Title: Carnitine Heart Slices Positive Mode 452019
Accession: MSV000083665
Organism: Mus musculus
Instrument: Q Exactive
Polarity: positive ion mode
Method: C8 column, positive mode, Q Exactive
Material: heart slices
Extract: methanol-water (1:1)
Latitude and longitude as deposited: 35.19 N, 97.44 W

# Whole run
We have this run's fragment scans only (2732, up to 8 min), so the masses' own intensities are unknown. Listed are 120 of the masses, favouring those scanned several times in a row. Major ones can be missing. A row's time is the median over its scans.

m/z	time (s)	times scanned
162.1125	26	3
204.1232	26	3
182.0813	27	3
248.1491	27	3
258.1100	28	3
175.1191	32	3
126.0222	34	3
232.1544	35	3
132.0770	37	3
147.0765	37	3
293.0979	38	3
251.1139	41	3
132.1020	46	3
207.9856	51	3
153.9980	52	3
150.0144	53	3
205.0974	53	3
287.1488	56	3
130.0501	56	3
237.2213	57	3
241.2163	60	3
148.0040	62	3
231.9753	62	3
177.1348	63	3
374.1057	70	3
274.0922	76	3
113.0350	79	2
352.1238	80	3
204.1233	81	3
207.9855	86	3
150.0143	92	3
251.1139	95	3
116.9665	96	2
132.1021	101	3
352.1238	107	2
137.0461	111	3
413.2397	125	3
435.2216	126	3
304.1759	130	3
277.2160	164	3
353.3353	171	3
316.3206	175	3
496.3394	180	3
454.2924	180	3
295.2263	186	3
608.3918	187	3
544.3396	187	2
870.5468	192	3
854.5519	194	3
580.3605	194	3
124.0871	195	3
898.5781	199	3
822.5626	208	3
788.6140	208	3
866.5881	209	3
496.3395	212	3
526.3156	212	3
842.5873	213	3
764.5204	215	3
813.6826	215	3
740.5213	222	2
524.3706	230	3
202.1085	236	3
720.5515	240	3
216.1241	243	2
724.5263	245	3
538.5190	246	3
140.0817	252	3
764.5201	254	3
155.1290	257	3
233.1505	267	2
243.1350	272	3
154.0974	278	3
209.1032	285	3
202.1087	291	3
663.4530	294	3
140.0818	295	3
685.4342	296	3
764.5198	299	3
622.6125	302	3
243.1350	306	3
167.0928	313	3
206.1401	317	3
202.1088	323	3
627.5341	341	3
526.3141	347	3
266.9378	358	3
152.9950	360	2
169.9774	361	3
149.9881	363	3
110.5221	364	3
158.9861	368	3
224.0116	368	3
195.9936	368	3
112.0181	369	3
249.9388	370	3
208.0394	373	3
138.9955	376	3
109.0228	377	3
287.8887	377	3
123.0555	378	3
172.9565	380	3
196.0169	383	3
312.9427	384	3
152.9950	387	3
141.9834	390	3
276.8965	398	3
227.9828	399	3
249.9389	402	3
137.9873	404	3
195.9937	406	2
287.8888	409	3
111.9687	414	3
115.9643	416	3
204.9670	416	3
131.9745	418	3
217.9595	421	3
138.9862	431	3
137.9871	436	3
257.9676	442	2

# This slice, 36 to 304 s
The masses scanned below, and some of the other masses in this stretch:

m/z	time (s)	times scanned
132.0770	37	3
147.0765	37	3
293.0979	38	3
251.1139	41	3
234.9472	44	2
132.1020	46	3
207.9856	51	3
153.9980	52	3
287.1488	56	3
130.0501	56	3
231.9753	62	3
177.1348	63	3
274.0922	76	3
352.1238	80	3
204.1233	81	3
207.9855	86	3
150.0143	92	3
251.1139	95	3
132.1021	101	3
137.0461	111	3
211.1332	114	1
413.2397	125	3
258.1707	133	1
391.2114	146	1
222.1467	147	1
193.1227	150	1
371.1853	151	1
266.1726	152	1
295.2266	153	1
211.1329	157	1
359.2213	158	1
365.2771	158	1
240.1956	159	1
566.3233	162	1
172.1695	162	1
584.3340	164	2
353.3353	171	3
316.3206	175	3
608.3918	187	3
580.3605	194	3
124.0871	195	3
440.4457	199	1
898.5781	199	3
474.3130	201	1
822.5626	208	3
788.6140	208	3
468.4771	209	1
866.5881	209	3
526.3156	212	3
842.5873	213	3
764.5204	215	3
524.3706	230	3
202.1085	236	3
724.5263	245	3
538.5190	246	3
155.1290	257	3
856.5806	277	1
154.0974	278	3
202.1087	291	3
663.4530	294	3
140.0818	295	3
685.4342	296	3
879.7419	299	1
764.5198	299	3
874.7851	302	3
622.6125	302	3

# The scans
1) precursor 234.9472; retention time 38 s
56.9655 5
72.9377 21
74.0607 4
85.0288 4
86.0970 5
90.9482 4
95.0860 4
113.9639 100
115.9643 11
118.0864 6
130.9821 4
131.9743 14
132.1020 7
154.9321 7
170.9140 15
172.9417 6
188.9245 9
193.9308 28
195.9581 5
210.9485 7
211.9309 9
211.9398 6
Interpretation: Likely inorganic or metal-containing ion.

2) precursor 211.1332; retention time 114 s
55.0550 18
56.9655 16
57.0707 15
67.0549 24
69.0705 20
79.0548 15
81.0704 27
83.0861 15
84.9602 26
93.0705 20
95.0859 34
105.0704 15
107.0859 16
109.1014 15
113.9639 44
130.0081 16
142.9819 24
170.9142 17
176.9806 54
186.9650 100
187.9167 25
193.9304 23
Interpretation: Best ion formula, uncertain: C12H19O3+. Much of the strong signal is not assigned to this ion.

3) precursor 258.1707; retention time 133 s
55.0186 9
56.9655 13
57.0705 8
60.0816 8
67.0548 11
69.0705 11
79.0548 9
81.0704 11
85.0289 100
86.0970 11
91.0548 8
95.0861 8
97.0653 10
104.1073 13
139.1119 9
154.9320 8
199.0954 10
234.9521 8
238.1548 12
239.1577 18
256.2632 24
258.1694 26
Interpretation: C13H24NO4+; most likely C13H23NO4 as [M+H]+. No structure assigned.
Peaks: 258.1694 precursor; 139.1119 C9H15O+; 104.1073 C5H14NO+; 97.0653 C6H9O+; 95.0861 C7H11+; 91.0548 C7H7+; 86.0970 C5H12N+; 85.0289 C4H5O2+; 81.0704 C6H9+; 79.0548 C6H7+; 69.0705 C5H9+; 67.0548 C5H7+; 60.0816 C3H10N+; 57.0705 C4H9+; 55.0186 C3H3O+

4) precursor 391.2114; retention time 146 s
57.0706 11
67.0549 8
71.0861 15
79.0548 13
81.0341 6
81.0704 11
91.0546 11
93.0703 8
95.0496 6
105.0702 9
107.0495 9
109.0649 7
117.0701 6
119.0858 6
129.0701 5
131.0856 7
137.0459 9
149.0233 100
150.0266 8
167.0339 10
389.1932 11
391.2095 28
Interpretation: Ion formula C22H31O6+; adduct and structure open.
Peaks: 391.2095 precursor; 167.0339 C8H7O4+; 149.0233 C8H5O3+; 131.0856 C10H11+; 129.0701 C10H9+; 119.0858 C9H11+; 117.0701 C9H9+; 109.0649 C7H9O+; 107.0495 C7H7O+; 105.0702 C8H9+; 95.0496 C6H7O+; 93.0703 C7H9+; 91.0546 C7H7+; 81.0704 C6H9+; 81.0341 C5H5O+; 79.0548 C6H7+; 71.0861 C5H11+; 67.0549 C5H7+; 57.0706 C4H9+

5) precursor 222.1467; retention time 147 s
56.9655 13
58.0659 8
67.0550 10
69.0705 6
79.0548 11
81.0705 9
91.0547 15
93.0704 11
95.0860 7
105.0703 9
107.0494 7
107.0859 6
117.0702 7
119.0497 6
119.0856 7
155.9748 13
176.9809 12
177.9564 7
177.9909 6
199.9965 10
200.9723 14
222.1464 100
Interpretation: Ion formula C11H21NNaO2+; adduct and structure open. Another ion of the same compound would help confirm this.
Peaks: 222.1464 precursor; 119.0856 C9H11+; 117.0702 C9H9+; 107.0859 C8H11+; 107.0494 C7H7O+; 105.0703 C8H9+; 95.0860 C7H11+; 93.0704 C7H9+; 91.0547 C7H7+; 81.0705 C6H9+; 79.0548 C6H7+; 69.0705 C5H9+; 67.0550 C5H7+; 58.0659 C3H8N+

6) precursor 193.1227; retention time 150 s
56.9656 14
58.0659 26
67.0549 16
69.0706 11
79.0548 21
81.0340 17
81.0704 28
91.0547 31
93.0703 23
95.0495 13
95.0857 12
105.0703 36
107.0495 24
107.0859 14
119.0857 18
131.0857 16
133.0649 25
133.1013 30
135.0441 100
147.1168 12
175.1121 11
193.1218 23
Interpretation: Ion formula C12H17O2+; adduct and structure open.
Peaks: 193.1218 precursor; 175.1121 C12H15O+; 147.1168 C11H15+; 135.0441 C8H7O2+; 133.1013 C10H13+; 133.0649 C9H9O+; 131.0857 C10H11+; 119.0857 C9H11+; 107.0859 C8H11+; 107.0495 C7H7O+; 105.0703 C8H9+; 95.0857 C7H11+; 95.0495 C6H7O+; 93.0703 C7H9+; 91.0547 C7H7+; 81.0704 C6H9+; 81.0340 C5H5O+; 79.0548 C6H7+; 69.0706 C5H9+; 67.0549 C5H7+

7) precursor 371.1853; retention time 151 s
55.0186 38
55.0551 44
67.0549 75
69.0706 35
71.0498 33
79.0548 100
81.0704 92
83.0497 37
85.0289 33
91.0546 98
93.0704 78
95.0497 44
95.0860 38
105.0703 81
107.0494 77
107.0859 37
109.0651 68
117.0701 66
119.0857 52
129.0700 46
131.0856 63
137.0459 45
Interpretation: Ion formula C22H27O5+; adduct and structure open. Another ion of the same compound would help confirm this.
Peaks: 137.0459 C4H9O5+; 131.0856 C10H11+; 129.0700 C10H9+; 119.0857 C9H11+; 117.0701 C9H9+; 109.0651 C7H9O+; 107.0859 C8H11+; 107.0494 C7H7O+; 105.0703 C8H9+; 95.0860 C7H11+; 95.0497 C6H7O+; 93.0704 C7H9+; 91.0546 C7H7+; 85.0289 C4H5O2+; 83.0497 C5H7O+; 81.0704 C6H9+; 79.0548 C6H7+; 71.0498 C4H7O+; 69.0706 C5H9+; 67.0549 C5H7+; 55.0551 C4H7+; 55.0186 C3H3O+

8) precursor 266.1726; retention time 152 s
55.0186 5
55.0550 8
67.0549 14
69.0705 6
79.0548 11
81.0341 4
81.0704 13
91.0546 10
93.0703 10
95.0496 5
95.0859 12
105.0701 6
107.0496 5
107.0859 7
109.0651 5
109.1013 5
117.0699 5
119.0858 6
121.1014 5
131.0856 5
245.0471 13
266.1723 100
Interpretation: Ion formula C13H25NNaO3+; adduct and structure open. Another ion of the same compound would help confirm this.
Peaks: 266.1723 precursor; 131.0856 C10H11+; 121.1014 C9H13+; 119.0858 C9H11+; 117.0699 C9H9+; 109.1013 C8H13+; 109.0651 C7H9O+; 107.0859 C8H11+; 107.0496 C7H7O+; 105.0701 C8H9+; 95.0859 C7H11+; 95.0496 C6H7O+; 93.0703 C7H9+; 91.0546 C7H7+; 81.0704 C6H9+; 81.0341 C5H5O+; 79.0548 C6H7+; 69.0705 C5H9+; 67.0549 C5H7+; 55.0550 C4H7+; 55.0186 C3H3O+

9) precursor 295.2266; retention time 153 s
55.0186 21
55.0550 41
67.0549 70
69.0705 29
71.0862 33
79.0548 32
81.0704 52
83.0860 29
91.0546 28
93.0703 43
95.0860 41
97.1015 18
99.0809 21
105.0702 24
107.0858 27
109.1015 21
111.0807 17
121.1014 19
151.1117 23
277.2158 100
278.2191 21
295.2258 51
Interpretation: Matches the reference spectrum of FA 18:3;O: C18H30O3, ion [M+H]+. Class: fatty acid.
Peaks: 295.2258 precursor; 151.1117 C10H15O+; 121.1014 C9H13+; 109.1015 C8H13+; 107.0858 C8H11+; 105.0702 C8H9+; 99.0809 C6H11O+; 97.1015 C7H13+; 95.0860 C7H11+; 93.0703 C7H9+; 91.0546 C7H7+; 83.0860 C6H11+; 81.0704 C6H9+; 79.0548 C6H7+; 71.0862 C5H11+; 69.0705 C5H9+; 67.0549 C5H7+; 55.0550 C4H7+

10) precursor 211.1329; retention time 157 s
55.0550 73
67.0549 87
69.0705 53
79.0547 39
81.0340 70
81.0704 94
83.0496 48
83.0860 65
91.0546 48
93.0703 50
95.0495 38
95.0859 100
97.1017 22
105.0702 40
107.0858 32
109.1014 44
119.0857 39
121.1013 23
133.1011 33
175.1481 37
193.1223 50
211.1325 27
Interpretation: C12H19O3+; most likely C12H18O3 as [M+H]+. No structure assigned.
Peaks: 211.1325 precursor; 193.1223 C12H17O2+; 133.1011 C10H13+; 121.1013 C9H13+; 119.0857 C9H11+; 109.1014 C8H13+; 107.0858 C8H11+; 105.0702 C8H9+; 97.1017 C7H13+; 95.0859 C7H11+; 95.0495 C6H7O+; 93.0703 C7H9+; 91.0546 C7H7+; 83.0860 C6H11+; 83.0496 C5H7O+; 81.0704 C6H9+; 81.0340 C5H5O+; 79.0547 C6H7+; 69.0705 C5H9+; 67.0549 C5H7+; 55.0550 C4H7+
Ranked candidates for C12H18O3 [M+H]+: 10% 2-furan-octanoic acid, O=C(O)CCCCCCCc1ccco1; 90% something else

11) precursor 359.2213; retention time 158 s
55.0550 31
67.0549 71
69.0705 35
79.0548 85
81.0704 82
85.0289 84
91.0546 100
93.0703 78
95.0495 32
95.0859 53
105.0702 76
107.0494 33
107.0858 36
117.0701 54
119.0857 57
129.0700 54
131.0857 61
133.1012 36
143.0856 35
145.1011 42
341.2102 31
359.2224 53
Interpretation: Ion formula C22H31O4+; adduct and structure open.
Peaks: 359.2224 precursor; 145.1011 C11H13+; 143.0856 C11H11+; 133.1012 C10H13+; 131.0857 C10H11+; 129.0700 C10H9+; 119.0857 C9H11+; 117.0701 C9H9+; 107.0858 C8H11+; 107.0494 C7H7O+; 105.0702 C8H9+; 95.0859 C7H11+; 95.0495 C6H7O+; 93.0703 C7H9+; 91.0546 C7H7+; 85.0289 C4H5O2+; 81.0704 C6H9+; 79.0548 C6H7+; 69.0705 C5H9+; 67.0549 C5H7+; 55.0550 C4H7+

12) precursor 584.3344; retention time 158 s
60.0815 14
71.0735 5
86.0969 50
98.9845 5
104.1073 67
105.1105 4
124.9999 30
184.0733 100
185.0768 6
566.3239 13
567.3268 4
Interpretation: A weak lead: LPC 22:6;O, C30H50NO8P, [M+H]+.
Peaks: 566.3239 C30H49NO7P+; 184.0733 C5H15NO4P+; 124.9999 C2H6O4P+; 104.1073 C5H14NO+; 98.9845 H4O4P+; 86.0969 C5H12N+; 60.0815 C3H10N+

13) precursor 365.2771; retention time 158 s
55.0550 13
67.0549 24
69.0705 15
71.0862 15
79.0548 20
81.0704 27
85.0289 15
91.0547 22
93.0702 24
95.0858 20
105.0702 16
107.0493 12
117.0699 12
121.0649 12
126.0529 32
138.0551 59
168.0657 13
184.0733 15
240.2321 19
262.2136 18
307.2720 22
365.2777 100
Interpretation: [M+Na]+ of C19H38N2O3: Lauramidopropyl betaine, CCCCCCCCCCCC(=O)NCCC[N+](C)(C)CC(=O)[O-], or an isomer much like it.
Peaks: 365.2777 precursor; 307.2720 C17H36N2NaO+; 240.2321 C15H30NO+; 138.0551 C7H8NO2+; 126.0529 C4H9NNaO2+; 121.0649 C8H9O+; 117.0699 C9H9+; 107.0493 C7H7O+; 105.0702 C8H9+; 95.0858 C7H11+; 93.0702 C7H9+; 91.0547 C7H7+; 85.0289 C4H5O2+; 81.0704 C6H9+; 79.0548 C6H7+; 71.0862 C5H11+; 69.0705 C5H9+; 67.0549 C5H7+; 55.0550 C4H7+

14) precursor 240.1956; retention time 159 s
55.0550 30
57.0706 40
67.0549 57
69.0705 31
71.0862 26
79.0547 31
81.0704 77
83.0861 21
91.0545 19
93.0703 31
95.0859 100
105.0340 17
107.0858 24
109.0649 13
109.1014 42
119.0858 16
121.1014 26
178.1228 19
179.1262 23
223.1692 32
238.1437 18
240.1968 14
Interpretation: Ion formula C14H26NO2+; adduct and structure open.
Peaks: 240.1968 precursor; 223.1692 C14H23O2+; 178.1228 C11H16NO+; 121.1014 C9H13+; 119.0858 C9H11+; 109.1014 C8H13+; 109.0649 C7H9O+; 107.0858 C8H11+; 105.0340 C7H5O+; 95.0859 C7H11+; 93.0703 C7H9+; 91.0545 C7H7+; 83.0861 C6H11+; 81.0704 C6H9+; 79.0547 C6H7+; 71.0862 C5H11+; 69.0705 C5H9+; 67.0549 C5H7+; 57.0706 C4H9+; 55.0550 C4H7+

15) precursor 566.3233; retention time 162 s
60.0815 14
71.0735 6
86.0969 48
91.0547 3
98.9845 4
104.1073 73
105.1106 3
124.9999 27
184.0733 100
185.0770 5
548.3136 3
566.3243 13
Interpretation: Comes out with scan 12, and the two masses fit one molecule, C30H50NO8P, as [M+H]+ there and [M+H-H2O]+ here. From this scan alone: Ion formula C28H50NNaO7P+; adduct and structure open. Class: Glycerophospholipids.
Peaks: 566.3243 precursor; 104.1073 C5H14NO+; 86.0969 C5H12N+; 60.0815 C3H10N+

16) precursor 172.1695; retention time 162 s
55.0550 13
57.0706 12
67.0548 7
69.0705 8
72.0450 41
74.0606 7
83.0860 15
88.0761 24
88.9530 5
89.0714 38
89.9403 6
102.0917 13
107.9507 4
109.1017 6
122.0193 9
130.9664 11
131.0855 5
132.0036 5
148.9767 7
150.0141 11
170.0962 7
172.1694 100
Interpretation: C10H22NO+; most likely C10H21NO as [M+H]+. No structure assigned.
Peaks: 172.1694 precursor; 109.1017 C8H13+; 102.0917 C5H12NO+; 88.0761 C4H10NO+; 83.0860 C6H11+; 74.0606 C3H8NO+; 72.0450 C3H6NO+; 69.0705 C5H9+; 67.0548 C5H7+; 57.0706 C4H9+; 55.0550 C4H7+
Ranked candidates for C10H21NO [M+H]+: 13% Decanamide, CCCCCCCCCC(N)=O; 87% something else

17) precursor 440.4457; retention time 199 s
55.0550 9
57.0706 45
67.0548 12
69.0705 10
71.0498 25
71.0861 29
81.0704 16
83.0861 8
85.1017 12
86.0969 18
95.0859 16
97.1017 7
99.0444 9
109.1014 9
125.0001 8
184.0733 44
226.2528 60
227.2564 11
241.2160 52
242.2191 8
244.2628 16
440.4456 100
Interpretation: Ranked ion formulas (unconfirmed): C28H58NO2+, score 0.80. The first would be C28H57NO2 as [M+H]+. Under C28H58NO2+: fragment formulas: 241.2160 C15H29O2+, 226.2528 C15H32N+, 109.1014 C8H13+, 99.0444 C5H7O2+, 97.1017 C7H13+, 95.0859 C7H11+, 86.0969 C5H12N+, 85.1017 C6H13+, 83.0861 C6H11+, 81.0704 C6H9+, 71.0861 C5H11+, 71.0498 C4H7O+, 69.0705 C5H9+, 67.0548 C5H7+, 57.0706 C4H9+, 55.0550 C4H7+.

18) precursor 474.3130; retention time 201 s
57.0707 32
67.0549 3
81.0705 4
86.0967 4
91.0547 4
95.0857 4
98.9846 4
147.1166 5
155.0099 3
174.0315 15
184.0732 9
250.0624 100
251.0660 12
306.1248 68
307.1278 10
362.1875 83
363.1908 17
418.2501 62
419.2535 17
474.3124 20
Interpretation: Best ion formula, uncertain: C28H45NO3P+.

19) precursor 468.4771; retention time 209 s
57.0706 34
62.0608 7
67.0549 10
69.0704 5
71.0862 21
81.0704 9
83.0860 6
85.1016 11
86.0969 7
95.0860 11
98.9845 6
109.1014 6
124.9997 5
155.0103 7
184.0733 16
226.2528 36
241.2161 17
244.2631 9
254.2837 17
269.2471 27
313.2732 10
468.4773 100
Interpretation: Fragments with one fitting formula: 109.1014 C8H13+, 95.0860 C7H11+, 86.0969 C5H12N+, 85.1016 C6H13+, 83.0860 C6H11+, 81.0704 C6H9+, 71.0862 C5H11+, 69.0704 C5H9+, 67.0549 C5H7+, 62.0608 C2H8NO+, 57.0706 C4H9+.

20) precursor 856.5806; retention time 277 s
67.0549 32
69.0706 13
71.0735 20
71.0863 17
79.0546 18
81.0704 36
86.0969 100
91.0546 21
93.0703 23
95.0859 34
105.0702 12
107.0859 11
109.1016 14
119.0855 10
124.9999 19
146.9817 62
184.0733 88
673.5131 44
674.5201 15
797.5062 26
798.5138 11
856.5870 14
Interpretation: C48H84NNaO8P+; most likely C48H84NO8P as [M+Na]+. No structure assigned. Class: Glycerophospholipids.
Peaks: 856.5870 precursor; 146.9817 C2H5NaO4P+; 119.0855 C9H11+; 109.1016 C8H13+; 107.0859 C8H11+; 105.0702 C8H9+; 95.0859 C7H11+; 93.0703 C7H9+; 91.0546 C7H7+; 86.0969 C5H12N+; 81.0704 C6H9+; 79.0546 C6H7+; 71.0863 C5H11+; 69.0706 C5H9+; 67.0549 C5H7+

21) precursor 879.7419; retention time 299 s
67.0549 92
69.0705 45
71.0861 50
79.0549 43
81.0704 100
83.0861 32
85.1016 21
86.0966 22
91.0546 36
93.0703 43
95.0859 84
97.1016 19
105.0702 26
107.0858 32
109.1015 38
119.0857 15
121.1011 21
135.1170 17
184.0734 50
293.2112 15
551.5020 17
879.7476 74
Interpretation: Fragments with one fitting formula: 135.1170 C10H15+, 121.1011 C9H13+, 119.0857 C9H11+, 109.1015 C8H13+, 107.0858 C8H11+, 105.0702 C8H9+, 97.1016 C7H13+, 95.0859 C7H11+, 93.0703 C7H9+, 91.0546 C7H7+, 86.0966 C5H12N+, 85.1016 C6H13+, 83.0861 C6H11+, 81.0704 C6H9+, 79.0549 C6H7+, 71.0861 C5H11+, 69.0705 C5H9+, 67.0549 C5H7+.

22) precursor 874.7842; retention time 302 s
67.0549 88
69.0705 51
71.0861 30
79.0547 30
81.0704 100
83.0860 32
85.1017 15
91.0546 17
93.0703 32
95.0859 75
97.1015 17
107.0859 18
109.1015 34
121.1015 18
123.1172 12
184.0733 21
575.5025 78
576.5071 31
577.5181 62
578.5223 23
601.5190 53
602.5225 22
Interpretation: Best ion formula, uncertain: C55H104NO6+. Class: Glycerolipids.
Peaks: 601.5190 C39H69O4+; 123.1172 C9H15+; 121.1015 C9H13+; 109.1015 C8H13+; 107.0859 C8H11+; 97.1015 C7H13+; 95.0859 C7H11+; 93.0703 C7H9+; 91.0546 C7H7+; 85.1017 C6H13+; 83.0860 C6H11+; 81.0704 C6H9+; 79.0547 C6H7+; 71.0861 C5H11+; 69.0705 C5H9+; 67.0549 C5H7+

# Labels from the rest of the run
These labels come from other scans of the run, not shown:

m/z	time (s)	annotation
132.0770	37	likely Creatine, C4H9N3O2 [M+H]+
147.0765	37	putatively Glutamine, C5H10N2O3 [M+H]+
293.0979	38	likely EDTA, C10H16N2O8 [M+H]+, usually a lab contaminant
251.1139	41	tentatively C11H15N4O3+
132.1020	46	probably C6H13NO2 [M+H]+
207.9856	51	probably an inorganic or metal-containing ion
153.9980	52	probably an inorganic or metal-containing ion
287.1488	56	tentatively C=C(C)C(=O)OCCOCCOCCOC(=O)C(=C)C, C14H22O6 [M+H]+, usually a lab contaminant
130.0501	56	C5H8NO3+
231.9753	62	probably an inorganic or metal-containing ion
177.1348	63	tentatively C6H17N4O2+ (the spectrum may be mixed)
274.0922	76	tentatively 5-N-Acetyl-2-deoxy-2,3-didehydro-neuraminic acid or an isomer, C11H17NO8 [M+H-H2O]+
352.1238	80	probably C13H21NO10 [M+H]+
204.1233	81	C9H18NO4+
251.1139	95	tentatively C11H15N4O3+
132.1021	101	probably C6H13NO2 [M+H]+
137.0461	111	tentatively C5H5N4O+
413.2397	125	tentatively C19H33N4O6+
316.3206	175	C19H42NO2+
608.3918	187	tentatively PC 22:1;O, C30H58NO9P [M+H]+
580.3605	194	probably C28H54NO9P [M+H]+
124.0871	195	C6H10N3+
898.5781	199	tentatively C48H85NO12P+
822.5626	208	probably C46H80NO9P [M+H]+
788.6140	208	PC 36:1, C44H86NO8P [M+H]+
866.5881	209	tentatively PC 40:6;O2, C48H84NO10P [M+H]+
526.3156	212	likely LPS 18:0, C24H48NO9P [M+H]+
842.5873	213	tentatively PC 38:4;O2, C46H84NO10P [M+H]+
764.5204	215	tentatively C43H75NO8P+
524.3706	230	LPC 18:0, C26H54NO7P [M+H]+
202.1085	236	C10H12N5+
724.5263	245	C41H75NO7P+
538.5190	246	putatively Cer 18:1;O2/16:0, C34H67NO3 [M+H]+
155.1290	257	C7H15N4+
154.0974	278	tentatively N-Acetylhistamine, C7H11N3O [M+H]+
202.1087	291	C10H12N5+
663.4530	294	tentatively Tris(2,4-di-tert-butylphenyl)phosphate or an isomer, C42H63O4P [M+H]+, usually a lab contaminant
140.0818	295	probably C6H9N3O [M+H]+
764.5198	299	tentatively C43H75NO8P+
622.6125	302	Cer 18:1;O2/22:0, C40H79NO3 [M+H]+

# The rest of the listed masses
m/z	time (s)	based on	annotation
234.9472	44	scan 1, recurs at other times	probably an inorganic or metal-containing ion (perhaps background, or a peak's tail)
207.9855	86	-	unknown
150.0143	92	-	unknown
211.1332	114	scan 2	tentatively C12H19O3+ (the spectrum may be mixed)
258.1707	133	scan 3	probably C13H23NO4 [M+H]+
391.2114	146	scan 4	C22H31O6+
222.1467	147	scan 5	probably C11H21NNaO2+
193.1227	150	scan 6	C12H17O2+
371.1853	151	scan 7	probably C22H27O5+
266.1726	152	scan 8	probably C13H25NNaO3+
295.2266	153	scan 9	putatively FA 18:3;O, C18H30O3 [M+H]+
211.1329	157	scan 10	probably C12H18O3 [M+H]+
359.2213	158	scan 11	C22H31O4+
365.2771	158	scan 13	Lauramidopropyl betaine or an isomer, C19H38N2O3 [M+Na]+, usually a lab contaminant
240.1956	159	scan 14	C14H26NO2+
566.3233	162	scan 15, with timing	C28H50NNaO7P+, though it may just be [M+H-H2O]+ of the molecule that gives 584.3340 (tentatively LPC 22:6;O)
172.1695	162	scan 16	probably C10H21NO [M+H]+
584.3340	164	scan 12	tentatively LPC 22:6;O, C30H50NO8P [M+H]+
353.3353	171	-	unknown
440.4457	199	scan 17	unknown
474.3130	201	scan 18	tentatively C28H45NO3P+
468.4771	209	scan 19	unknown
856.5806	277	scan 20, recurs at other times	probably C48H84NO8P [M+Na]+ (perhaps background, or a peak's tail)
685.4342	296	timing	probably [M+Na]+ of the molecule that gives 663.4530 (tentatively Tris(2,4-di-tert-butylphenyl)phosphate or an isomer), usually a lab contaminant
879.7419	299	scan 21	unknown
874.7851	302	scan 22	tentatively C55H104NO6+

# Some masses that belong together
- At 294 s, 2 masses probably come from one molecule, tentatively Tris(2,4-di-tert-butylphenyl)phosphate or an isomer (C42H63O4P), usually a lab contaminant: 663.4530 [M+H]+ and 685.4342 [M+Na]+.